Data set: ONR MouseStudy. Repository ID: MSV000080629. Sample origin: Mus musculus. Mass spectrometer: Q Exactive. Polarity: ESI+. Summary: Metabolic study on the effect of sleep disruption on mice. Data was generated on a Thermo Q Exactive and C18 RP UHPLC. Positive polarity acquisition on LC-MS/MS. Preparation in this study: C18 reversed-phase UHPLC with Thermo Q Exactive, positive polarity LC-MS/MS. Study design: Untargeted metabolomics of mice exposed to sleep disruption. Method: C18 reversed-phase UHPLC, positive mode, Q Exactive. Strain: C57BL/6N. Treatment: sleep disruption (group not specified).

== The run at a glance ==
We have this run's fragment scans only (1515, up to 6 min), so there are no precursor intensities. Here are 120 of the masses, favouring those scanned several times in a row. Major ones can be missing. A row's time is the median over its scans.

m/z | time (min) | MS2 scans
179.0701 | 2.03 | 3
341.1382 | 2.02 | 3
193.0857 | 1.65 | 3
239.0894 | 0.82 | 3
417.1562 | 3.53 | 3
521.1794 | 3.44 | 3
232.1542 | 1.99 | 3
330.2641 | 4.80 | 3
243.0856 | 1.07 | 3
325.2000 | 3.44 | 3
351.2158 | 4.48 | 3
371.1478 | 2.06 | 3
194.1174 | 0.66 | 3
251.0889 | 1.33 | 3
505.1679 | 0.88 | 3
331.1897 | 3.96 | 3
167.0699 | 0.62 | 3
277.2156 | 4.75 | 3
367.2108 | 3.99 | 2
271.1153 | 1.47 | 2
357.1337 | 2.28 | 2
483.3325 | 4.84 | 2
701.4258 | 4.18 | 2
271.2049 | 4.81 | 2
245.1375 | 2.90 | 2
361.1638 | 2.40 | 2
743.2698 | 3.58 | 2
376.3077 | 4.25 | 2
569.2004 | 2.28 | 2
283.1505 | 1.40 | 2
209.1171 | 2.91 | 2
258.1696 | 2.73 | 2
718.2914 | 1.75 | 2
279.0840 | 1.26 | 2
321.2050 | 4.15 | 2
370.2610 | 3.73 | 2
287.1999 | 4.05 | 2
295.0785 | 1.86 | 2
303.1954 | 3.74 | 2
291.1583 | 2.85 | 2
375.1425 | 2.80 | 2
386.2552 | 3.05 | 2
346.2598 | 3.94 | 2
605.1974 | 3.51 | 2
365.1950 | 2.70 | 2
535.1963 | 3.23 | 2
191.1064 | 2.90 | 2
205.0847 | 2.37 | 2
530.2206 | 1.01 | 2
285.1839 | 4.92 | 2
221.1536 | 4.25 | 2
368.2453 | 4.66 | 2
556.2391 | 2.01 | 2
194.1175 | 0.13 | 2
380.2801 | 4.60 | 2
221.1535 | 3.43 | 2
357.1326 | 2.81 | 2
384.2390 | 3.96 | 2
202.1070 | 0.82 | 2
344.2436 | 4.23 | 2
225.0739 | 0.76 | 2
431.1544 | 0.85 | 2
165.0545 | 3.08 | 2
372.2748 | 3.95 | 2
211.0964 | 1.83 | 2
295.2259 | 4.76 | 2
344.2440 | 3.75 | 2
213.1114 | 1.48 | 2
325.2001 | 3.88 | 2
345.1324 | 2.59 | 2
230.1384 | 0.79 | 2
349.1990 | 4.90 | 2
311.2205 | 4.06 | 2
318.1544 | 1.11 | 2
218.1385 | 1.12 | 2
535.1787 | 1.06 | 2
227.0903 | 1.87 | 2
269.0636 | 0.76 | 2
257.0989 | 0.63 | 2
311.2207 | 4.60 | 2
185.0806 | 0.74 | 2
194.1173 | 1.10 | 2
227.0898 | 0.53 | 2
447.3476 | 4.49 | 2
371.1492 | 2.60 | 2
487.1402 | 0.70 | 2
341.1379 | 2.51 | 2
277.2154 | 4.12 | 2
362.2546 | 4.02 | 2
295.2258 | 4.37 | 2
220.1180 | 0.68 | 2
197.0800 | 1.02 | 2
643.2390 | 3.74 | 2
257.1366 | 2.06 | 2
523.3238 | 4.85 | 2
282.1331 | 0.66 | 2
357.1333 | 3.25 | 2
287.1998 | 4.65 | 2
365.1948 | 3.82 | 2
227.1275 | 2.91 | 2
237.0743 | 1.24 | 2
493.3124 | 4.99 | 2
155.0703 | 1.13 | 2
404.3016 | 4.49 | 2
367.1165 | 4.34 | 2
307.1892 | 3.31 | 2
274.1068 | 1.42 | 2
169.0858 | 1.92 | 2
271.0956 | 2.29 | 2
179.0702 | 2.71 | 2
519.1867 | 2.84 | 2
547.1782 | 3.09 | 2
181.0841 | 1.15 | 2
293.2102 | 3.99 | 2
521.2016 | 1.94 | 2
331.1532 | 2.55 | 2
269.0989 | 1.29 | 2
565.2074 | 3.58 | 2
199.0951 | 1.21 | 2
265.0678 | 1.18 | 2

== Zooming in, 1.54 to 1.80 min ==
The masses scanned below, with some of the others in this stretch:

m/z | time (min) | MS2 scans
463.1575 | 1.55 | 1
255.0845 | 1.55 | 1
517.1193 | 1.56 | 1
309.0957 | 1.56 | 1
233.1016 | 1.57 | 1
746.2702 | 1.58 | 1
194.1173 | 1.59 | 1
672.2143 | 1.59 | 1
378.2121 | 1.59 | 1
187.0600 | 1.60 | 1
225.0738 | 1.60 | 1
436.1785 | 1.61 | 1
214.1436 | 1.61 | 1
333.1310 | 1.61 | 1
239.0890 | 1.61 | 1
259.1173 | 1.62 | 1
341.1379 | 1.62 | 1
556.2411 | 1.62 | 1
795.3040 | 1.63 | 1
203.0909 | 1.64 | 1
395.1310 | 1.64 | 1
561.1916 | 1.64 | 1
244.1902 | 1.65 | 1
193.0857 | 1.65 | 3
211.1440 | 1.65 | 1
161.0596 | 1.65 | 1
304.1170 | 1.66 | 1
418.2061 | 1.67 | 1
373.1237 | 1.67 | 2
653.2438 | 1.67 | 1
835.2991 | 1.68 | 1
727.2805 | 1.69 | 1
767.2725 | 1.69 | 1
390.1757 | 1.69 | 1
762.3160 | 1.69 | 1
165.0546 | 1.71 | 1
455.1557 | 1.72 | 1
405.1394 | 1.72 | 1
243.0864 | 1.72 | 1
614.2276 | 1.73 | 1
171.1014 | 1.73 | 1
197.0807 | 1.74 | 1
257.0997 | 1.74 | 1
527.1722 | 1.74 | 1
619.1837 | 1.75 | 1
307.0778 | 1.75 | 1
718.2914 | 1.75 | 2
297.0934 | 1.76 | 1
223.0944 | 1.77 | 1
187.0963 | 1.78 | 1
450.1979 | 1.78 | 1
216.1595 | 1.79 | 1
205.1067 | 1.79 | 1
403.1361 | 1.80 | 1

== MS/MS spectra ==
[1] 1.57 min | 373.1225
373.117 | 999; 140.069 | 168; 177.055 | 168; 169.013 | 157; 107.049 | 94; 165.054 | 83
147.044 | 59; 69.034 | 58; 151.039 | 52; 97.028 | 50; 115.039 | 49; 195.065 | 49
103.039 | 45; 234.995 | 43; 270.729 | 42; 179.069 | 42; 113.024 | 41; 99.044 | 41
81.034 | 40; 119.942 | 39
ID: By mass alone: 115.039 C5H7O3+, 113.024 C5H5O3+, 103.039 C4H7O3+, 81.034 C5H5O+, 69.034 C4H5O+.

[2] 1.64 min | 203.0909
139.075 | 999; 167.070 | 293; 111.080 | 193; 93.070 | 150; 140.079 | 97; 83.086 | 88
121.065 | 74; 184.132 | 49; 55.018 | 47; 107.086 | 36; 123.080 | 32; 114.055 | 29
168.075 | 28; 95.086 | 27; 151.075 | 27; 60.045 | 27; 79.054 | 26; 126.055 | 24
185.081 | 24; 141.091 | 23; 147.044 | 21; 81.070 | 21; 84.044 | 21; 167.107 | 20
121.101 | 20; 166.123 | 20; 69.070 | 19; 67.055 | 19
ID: Likely formula C9H14O5 ([M+H]+, ion C9H15O5+).
Peaks:
55.018 C3H3O+
83.086 C6H11+
93.070 C7H9+
111.080 C7H11O+
121.065 C8H9O+
139.075 C8H11O2+
167.070 C9H11O3+

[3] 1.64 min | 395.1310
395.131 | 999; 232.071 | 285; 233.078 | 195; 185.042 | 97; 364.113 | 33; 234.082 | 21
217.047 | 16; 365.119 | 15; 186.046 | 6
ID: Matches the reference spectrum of Syringin. Formula C17H24O9, ion [M+Na]+, structure COc1cc(C=CCO)cc(OC)c1OC1OC(CO)C(O)C(O)C1O. Stereochemistry is not determined.
Peaks:
185.042 C6H10NaO5+
217.047 C10H10NaO4+
232.071 C11H13NaO4+•
233.078 C11H14NaO4+
364.113 C16H21NaO8+•
395.131 C17H24NaO9+ precursor

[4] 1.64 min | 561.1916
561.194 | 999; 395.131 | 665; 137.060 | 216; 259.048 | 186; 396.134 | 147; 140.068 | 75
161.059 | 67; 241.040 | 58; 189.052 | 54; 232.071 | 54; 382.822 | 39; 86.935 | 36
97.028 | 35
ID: Likely formula C26H34O12 ([M+Na]+, ion C26H34NaO12+).
Peaks:
97.028 C5H5O2+
161.059 C10H9O2+
189.052 C9H10NaO3+
395.131 C17H24NaO9+
561.194 C26H34NaO12+ precursor

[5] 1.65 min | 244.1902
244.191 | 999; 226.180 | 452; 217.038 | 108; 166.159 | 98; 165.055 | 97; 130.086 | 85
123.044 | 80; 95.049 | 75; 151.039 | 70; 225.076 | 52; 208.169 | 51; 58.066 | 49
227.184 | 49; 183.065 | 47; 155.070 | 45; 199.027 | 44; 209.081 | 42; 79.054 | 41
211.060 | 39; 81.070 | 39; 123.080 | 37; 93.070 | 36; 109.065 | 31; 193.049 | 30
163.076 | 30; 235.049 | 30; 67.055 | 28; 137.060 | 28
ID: Best ion formula, uncertain: C13H26NO3+.
Peaks:
58.066 C3H8N+
67.055 C5H7+
79.054 C6H7+
81.070 C6H9+
93.070 C7H9+
95.049 C6H7O+
109.065 C7H9O+
123.044 C7H7O2+
123.080 C8H11O+
130.086 C6H12NO2+
166.159 C11H20N+
208.169 C13H22NO+
226.180 C13H24NO2+
244.191 C13H26NO3+ precursor

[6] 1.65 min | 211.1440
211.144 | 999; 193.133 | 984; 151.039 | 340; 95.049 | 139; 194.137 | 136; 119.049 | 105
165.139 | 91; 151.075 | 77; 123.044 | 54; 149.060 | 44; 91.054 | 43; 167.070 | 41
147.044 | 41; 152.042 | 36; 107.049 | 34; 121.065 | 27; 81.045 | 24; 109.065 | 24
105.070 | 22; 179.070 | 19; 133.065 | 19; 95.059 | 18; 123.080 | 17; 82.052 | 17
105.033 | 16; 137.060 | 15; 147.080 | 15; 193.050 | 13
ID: Likely formula C11H18N2O2 ([M+H]+, ion C11H19N2O2+).
Peaks:
91.054 C7H7+
95.049 C6H7O+
119.049 C8H7O+
123.044 C7H7O2+
151.075 C9H11O2+
165.139 C10H17N2+
193.133 C11H17N2O+
211.144 C11H19N2O2+ precursor
Candidates for C11H18N2O2 [M+H]+, with the chance of each:
8-(1H-imidazol-5-yl)octanoic acid, O=C(O)CCCCCCCc1cnc[nH]1: 0.26
not listed: 0.74

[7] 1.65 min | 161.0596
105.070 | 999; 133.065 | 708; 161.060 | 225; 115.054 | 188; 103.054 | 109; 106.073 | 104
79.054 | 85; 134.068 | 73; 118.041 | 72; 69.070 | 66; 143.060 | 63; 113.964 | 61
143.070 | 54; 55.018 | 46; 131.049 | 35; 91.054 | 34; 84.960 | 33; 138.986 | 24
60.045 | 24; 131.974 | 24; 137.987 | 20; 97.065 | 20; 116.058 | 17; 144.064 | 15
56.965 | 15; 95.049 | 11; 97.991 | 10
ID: Ion formula C10H9O2+; adduct and structure open.
Peaks:
55.018 C3H3O+
79.054 C6H7+
103.054 C8H7+
105.070 C8H9+
115.054 C9H7+
133.065 C9H9O+
161.060 C10H9O2+ precursor

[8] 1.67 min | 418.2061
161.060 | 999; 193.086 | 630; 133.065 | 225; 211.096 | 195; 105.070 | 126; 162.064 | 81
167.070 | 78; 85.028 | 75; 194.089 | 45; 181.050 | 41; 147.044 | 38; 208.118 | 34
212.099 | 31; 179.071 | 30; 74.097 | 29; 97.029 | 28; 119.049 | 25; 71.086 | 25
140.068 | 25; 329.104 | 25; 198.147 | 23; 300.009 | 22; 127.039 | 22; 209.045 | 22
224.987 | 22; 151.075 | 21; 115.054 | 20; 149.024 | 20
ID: Likely formula C19H28O9 ([M+NH4]+, ion C19H32NO9+).
Peaks:
85.028 C4H5O2+
105.070 C8H9+
133.065 C9H9O+
161.060 C10H9O2+
167.070 C9H11O3+
181.050 C9H9O4+
193.086 C11H13O3+
211.096 C11H15O4+

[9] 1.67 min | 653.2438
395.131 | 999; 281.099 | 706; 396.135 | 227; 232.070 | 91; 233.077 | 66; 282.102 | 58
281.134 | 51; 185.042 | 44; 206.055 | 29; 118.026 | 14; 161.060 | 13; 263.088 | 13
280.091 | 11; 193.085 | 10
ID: Likely formula C29H42O15 ([M+Na]+, ion C29H42NaO15+).
Peaks:
185.042 C6H10NaO5+
281.099 C12H18NaO6+
281.134 C22H17+
395.131 C17H24NaO9+

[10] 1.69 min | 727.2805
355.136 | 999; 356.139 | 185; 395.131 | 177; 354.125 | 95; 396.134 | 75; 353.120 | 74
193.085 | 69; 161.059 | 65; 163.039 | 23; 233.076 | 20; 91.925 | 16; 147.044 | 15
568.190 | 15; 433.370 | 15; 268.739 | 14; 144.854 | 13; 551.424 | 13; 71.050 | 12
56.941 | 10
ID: Best ion formula, uncertain: C34H47O17+. Another ion of the same compound would help confirm this.

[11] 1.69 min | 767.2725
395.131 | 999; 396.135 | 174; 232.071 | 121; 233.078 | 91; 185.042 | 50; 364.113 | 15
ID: Appears at about the same time as scan 3, and together they fit one molecule, C17H24O9, as [M+Na]+ there and [2M+Na]+ here. That would make the ion C34H48NaO18+.
Peaks:
185.042 C6H10NaO5+
232.071 C11H13NaO4+•
233.078 C11H14NaO4+
395.131 C17H24NaO9+

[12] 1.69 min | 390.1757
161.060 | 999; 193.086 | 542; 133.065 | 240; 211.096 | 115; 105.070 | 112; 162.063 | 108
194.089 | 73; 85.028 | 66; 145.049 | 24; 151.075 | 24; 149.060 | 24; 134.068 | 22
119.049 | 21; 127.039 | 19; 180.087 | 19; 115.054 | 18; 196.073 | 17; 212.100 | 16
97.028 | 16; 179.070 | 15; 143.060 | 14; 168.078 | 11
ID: Comes out with scan 3, and together they fit one molecule, C17H24O9, as [M+Na]+ there and [M+NH4]+ here. Syringin, C17H24O9, [M+NH4]+, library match (level 2). SMILES COc1cc(C=CCO)cc(OC)c1OC1OC(CO)C(O)C(O)C1O Stereochemistry is not determined.
Peaks:
85.028 C4H5O2+
97.028 C5H5O2+
105.070 C8H9+
115.054 C9H7+
119.049 C8H7O+
127.039 C6H7O3+
133.065 C9H9O+
145.049 C6H9O4+
149.060 C9H9O2+
151.075 C9H11O2+
161.060 C10H9O2+
179.070 C10H11O3+
193.086 C11H13O3+
211.096 C11H15O4+

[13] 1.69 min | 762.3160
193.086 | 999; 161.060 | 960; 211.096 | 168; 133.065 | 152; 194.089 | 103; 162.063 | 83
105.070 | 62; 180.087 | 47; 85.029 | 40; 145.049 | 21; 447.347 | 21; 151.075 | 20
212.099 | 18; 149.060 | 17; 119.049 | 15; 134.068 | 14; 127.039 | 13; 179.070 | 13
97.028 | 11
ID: Likely formula C34H48O18 ([M+NH4]+, ion C34H52NO18+).
Peaks:
85.029 C4H5O2+
105.070 C8H9+
133.065 C9H9O+
161.060 C10H9O2+
180.087 C6H14NO5+
193.086 C11H13O3+
211.096 C11H15O4+

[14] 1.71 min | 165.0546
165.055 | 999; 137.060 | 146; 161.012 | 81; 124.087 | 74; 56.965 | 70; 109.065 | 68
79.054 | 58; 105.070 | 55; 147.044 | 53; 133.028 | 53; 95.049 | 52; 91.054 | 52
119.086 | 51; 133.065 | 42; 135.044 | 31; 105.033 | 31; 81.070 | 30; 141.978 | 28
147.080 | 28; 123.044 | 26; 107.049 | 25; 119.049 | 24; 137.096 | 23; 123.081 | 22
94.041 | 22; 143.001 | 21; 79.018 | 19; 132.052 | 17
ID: Losses from the precursor: H2O to 147.044, CH4O to 133.028, C2H2O3 to 91.054, C3H2O3 to 79.054. By mass alone: 123.044 C7H7O2+, 105.070 C8H9+, 91.054 C7H7+, 79.054 C6H7+, 79.018 C5H3O+. Often a marker: 91.054 (benzyl or tropylium); isomers are possible.

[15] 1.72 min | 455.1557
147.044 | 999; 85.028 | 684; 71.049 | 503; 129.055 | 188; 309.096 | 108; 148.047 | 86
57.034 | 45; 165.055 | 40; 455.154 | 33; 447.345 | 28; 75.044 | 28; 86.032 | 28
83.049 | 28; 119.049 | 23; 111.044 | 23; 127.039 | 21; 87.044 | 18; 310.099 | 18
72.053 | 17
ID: Ion formula C21H27O11+; adduct and structure open.
Peaks:
57.034 C3H5O+
71.049 C4H7O+
85.028 C4H5O2+
129.055 C6H9O3+
147.044 C9H7O2+
309.096 C15H17O7+
455.154 C21H27O11+ precursor

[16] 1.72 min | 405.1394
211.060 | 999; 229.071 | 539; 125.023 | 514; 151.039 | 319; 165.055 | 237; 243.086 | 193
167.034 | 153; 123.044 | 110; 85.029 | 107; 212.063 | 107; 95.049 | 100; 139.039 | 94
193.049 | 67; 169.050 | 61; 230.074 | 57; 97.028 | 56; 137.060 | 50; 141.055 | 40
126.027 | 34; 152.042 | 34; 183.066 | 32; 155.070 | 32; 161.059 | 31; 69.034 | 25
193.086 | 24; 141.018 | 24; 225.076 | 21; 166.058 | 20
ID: [M+H]+ of C17H24O11; a weak lead is Kingiside, COC(=O)C1=COC(OC2OC(CO)C(O)C(O)C2O)C2C(C)OC(=O)CC12 or something close to it. Class: Organooxygen compounds.
Peaks:
85.029 C4H5O2+
95.049 C6H7O+
97.028 C5H5O2+
123.044 C7H7O2+
125.023 C6H5O3+
139.039 C7H7O3+
141.055 C7H9O3+
151.039 C8H7O3+
165.055 C9H9O3+
167.034 C8H7O4+
169.050 C8H9O4+
193.049 C10H9O4+
211.060 C10H11O5+
229.071 C10H13O6+
243.086 C11H15O6+

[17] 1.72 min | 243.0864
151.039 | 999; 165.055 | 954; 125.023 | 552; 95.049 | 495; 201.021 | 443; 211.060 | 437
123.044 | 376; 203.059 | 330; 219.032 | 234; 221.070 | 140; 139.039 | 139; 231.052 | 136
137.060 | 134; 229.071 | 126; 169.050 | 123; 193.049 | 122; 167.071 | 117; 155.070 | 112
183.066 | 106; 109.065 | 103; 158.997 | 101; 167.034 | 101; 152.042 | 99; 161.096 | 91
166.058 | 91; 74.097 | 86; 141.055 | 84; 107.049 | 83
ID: Likely formula C11H14O6 ([M+H]+, ion C11H15O6+).
Peaks:
95.049 C6H7O+
107.049 C7H7O+
109.065 C7H9O+
123.044 C7H7O2+
125.023 C6H5O3+
139.039 C7H7O3+
141.055 C7H9O3+
151.039 C8H7O3+
155.070 C8H11O3+
165.055 C9H9O3+
167.034 C8H7O4+
167.071 C9H11O3+
169.050 C8H9O4+
183.066 C9H11O4+
193.049 C10H9O4+
211.060 C10H11O5+
229.071 C10H13O6+
Candidates for C11H14O6 [M+H]+, with the chance of each:
Elenolic acid, COC(=O)C1=COC(C)C(C=O)C1CC(=O)O: 0.12
not listed: 0.88

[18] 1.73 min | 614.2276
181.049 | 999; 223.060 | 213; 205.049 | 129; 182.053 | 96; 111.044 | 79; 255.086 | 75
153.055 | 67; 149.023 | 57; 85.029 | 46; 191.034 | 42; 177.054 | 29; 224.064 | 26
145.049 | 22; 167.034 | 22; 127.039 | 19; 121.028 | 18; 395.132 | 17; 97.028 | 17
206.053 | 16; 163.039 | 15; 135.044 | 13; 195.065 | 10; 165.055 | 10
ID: Likely formula C24H36O17 ([M+NH4]+, ion C24H40NO17+).
Peaks:
85.029 C4H5O2+
111.044 C6H7O2+
149.023 C8H5O3+
153.055 C8H9O3+
181.049 C9H9O4+
191.034 C10H7O4+
205.049 C11H9O4+
223.060 C11H11O5+
255.086 C12H15O6+

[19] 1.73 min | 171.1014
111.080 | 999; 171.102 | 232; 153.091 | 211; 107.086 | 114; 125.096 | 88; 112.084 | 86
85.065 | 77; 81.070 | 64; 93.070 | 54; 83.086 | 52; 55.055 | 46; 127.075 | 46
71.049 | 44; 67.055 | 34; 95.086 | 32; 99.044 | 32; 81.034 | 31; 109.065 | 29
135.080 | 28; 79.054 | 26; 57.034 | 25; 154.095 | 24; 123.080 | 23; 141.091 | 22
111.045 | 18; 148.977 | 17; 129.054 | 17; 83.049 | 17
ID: Level 3: related to the [M+H]+ ion of 6-[(2Z)-pent-2-en-1-yl]oxan-2-one, CCC=CCC1CCCC(=O)O1, with +O -CH2 (+1.9793 Da). Formula C9H14O3, [M+H]+. Treat the relationship as a lead only.
Peaks:
55.055 C4H7+
57.034 C3H5O+
67.055 C5H7+
71.049 C4H7O+
79.054 C6H7+
81.034 C5H5O+
81.070 C6H9+
83.049 C5H7O+
83.086 C6H11+
85.065 C5H9O+
93.070 C7H9+
95.086 C7H11+
99.044 C5H7O2+
107.086 C8H11+
109.065 C7H9O+
111.045 C6H7O2+
111.080 C7H11O+
123.080 C8H11O+
125.096 C8H13O+
127.075 C7H11O2+
129.054 C6H9O3+
135.080 C9H11O+
153.091 C9H13O2+
171.102 C9H15O3+ precursor

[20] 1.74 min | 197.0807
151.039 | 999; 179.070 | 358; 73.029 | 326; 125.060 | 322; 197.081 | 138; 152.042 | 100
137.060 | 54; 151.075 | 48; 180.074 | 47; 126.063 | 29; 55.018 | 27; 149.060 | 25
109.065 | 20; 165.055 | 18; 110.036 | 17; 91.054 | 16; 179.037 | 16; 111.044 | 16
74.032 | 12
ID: Tentatively beta-Hydroxypropiovanillone, COc1cc(C(=O)CCO)ccc1O (C10H12O4, [M+H]+). Class: Organooxygen compounds.
Peaks:
73.029 C3H5O2+
125.060 C7H9O2+
151.039 C8H7O3+
151.075 C9H11O2+
179.070 C10H11O3+
197.081 C10H13O4+ precursor
Candidates for C10H12O4 [M+H]+, with the chance of each:
beta-Hydroxypropiovanillone, COc1cc(C(=O)CCO)ccc1O: 0.57
3-hydroxy-1-(3-hydroxy-4-methoxyphenyl)propan-1-one, COc1ccc(C(=O)CCO)cc1O: 0.03
not listed: 0.40

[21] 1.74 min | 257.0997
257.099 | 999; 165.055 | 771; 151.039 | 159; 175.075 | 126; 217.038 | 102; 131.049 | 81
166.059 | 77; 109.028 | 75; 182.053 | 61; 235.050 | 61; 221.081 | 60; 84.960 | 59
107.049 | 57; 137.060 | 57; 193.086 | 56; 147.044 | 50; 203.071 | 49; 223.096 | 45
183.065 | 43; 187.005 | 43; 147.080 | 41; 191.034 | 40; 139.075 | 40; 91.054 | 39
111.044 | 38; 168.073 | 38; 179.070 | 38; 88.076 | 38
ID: Best ion formula, uncertain: C16H17OS+. The call may need more than this one scan. Much of the strong signal is not assigned to this ion.

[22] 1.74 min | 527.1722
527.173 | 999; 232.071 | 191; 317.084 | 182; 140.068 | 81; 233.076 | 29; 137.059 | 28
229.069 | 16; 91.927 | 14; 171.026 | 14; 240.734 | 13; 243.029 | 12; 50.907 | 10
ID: Likely formula C22H32O13 ([M+Na]+, ion C22H32NaO13+).
Peaks:
171.026 C5H8NaO5+
229.069 C8H14NaO6+
232.071 C11H13NaO4+•
243.029 C13H7O5+
317.084 C11H18NaO9+
527.173 C22H32NaO13+ precursor
Candidates for C22H32O13 [M+Na]+, with the chance of each:
COc1cc(C=CCO)cc(OC)c1OC1OC(CO)C(O)C(O)C1OC1OCC(O)(CO)C1O: 0.18
Tinosinen, COc1cc(C=CCO)cc(OC)c1OC1OC(CO)C(O)C(OC2OCC(O)(CO)C2O)C1O: 0.16
COc1cc(C=CCO)cc(OC)c1OC1OC(CO)C(O)C(OC2OCC(O)(OC)C2O)C1O: 0.04
not listed: 0.62

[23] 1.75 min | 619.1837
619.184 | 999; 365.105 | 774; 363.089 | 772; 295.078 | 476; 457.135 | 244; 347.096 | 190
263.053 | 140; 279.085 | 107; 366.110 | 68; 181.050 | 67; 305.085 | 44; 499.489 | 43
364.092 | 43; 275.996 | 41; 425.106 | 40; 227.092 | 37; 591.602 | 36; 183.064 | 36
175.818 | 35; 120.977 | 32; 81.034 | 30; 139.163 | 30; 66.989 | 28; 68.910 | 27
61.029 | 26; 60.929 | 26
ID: Elutes with scan 18, and together they fit one molecule, C24H36O17, as [M+NH4]+ there and [M+Na]+ here. The ion is then C24H36NaO17+.
Peaks:
181.050 C9H9O4+
183.064 C9H11O4+
227.092 C11H15O5+
263.053 C11H12NaO6+
295.078 C12H16NaO7+
305.085 C10H18NaO9+
363.089 C12H20NaO11+
365.105 C12H22NaO11+
425.106 C17H22NaO11+
457.135 C20H25O12+
619.184 C24H36NaO17+ precursor
Candidates for C24H36O17 [M+Na]+, with the chance of each:
COC(=O)CC1C(C(=O)OC)=COC(OC2OC(COC3OC(CO)C(O)C(O)C3O)C(O)C(O)C2O)C1=CCO (in silico): 0.13
not listed: 0.87

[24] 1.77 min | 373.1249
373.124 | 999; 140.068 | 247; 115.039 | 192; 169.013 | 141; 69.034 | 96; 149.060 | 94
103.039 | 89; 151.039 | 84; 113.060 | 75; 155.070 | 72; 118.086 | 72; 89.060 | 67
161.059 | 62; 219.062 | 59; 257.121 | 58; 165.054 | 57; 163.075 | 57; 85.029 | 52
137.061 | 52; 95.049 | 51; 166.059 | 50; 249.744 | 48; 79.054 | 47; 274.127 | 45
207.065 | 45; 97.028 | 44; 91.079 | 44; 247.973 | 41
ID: Best ion formula, uncertain: C18H22NaO7+. Another ion of the same compound would help confirm this.
Peaks:
69.034 C4H5O+
79.054 C6H7+
85.029 C4H5O2+
89.060 C4H9O2+
95.049 C6H7O+
97.028 C5H5O2+
103.039 C4H7O3+
113.060 C6H9O2+
115.039 C5H7O3+
149.060 C9H9O2+
151.039 C8H7O3+
155.070 C8H11O3+
161.059 C10H9O2+
163.075 C10H11O2+
165.054 C9H9O3+
169.013 C7H5O5+
207.065 C11H11O4+
219.062 C10H12NaO4+
373.124 C18H22NaO7+ precursor

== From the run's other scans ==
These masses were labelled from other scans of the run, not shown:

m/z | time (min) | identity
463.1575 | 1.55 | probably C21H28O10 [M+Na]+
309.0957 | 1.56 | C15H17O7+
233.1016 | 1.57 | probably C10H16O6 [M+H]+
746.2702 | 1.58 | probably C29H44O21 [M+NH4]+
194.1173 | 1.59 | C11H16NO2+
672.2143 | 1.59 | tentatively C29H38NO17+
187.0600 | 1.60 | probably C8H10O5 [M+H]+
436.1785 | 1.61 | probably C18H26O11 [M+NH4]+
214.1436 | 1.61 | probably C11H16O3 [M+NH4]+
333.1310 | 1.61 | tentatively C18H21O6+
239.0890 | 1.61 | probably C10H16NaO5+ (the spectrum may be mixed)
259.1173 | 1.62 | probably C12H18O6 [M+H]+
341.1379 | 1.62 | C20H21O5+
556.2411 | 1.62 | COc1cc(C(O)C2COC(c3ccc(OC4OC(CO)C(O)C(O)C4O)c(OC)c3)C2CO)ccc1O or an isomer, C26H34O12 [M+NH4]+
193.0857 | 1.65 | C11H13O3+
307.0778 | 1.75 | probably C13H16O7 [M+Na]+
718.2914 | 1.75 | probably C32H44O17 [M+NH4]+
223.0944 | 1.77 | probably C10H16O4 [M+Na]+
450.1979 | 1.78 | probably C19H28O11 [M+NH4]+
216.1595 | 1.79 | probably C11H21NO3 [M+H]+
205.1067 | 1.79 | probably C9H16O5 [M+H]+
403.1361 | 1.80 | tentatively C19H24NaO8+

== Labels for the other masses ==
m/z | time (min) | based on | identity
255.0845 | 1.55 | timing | probably [M+Na]+ of the molecule that gives 233.1016 (C10H16O6)
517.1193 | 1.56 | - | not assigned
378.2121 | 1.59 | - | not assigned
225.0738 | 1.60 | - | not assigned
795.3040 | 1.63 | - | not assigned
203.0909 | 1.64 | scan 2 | probably C9H14O5 [M+H]+
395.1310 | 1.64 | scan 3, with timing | probably [M+Na]+ of the molecule that gives 390.1757 (putatively Syringin or an isomer)
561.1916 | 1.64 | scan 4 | probably C26H34O12 [M+Na]+
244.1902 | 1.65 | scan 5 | tentatively C13H26NO3+
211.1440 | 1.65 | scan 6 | probably C11H18N2O2 [M+H]+
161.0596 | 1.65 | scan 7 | C10H9O2+
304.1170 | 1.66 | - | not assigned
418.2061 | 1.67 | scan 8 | probably C19H28O9 [M+NH4]+
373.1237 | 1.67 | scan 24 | tentatively C18H22NaO7+
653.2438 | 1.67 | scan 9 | probably C29H42O15 [M+Na]+
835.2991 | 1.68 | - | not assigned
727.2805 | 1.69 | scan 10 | tentatively C34H47O17+
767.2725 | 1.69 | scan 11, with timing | probably [2M+Na]+ of the molecule that gives 390.1757 (putatively Syringin or an isomer)
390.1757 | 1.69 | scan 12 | putatively Syringin or an isomer, C17H24O9 [M+NH4]+
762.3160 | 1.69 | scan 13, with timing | probably [2M+NH4]+ of the molecule that gives 390.1757 (putatively Syringin or an isomer)
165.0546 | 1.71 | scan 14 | not assigned
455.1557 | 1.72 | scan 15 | C21H27O11+
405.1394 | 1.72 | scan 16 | tentatively Kingiside or an isomer, C17H24O11 [M+H]+
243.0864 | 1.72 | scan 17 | probably C11H14O6 [M+H]+
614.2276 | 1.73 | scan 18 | probably C24H36O17 [M+NH4]+
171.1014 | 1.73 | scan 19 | probably C9H14O3 [M+H]+
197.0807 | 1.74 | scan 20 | tentatively beta-Hydroxypropiovanillone, C10H12O4 [M+H]+
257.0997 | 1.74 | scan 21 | tentatively C16H17OS+ (the spectrum may be mixed)
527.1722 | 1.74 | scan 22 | probably C22H32O13 [M+Na]+
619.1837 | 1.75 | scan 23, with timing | probably [M+Na]+ of the molecule that gives 614.2276 (C24H36O17)
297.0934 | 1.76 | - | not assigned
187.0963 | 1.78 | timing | probably [M+H-H2O]+ of the molecule that gives 205.1067 (C9H16O5)

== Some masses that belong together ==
- At 1.57 min, 2 masses probably come from one molecule, C10H16O6: 233.1016 [M+H]+ and 255.0845 [M+Na]+.
- At 1.69 min, 4 masses probably come from one molecule, putatively Syringin or an isomer (C17H24O9): 390.1757 [M+NH4]+, 395.1310 [M+Na]+, 767.2725 [2M+Na]+ and 762.3160 [2M+NH4]+.
- At 1.73 min, 2 masses probably come from one molecule, C24H36O17: 614.2276 [M+NH4]+ and 619.1837 [M+Na]+.
- At 1.79 min, 2 masses probably come from one molecule, C9H16O5: 205.1067 [M+H]+ and 187.0963 [M+H-H2O]+.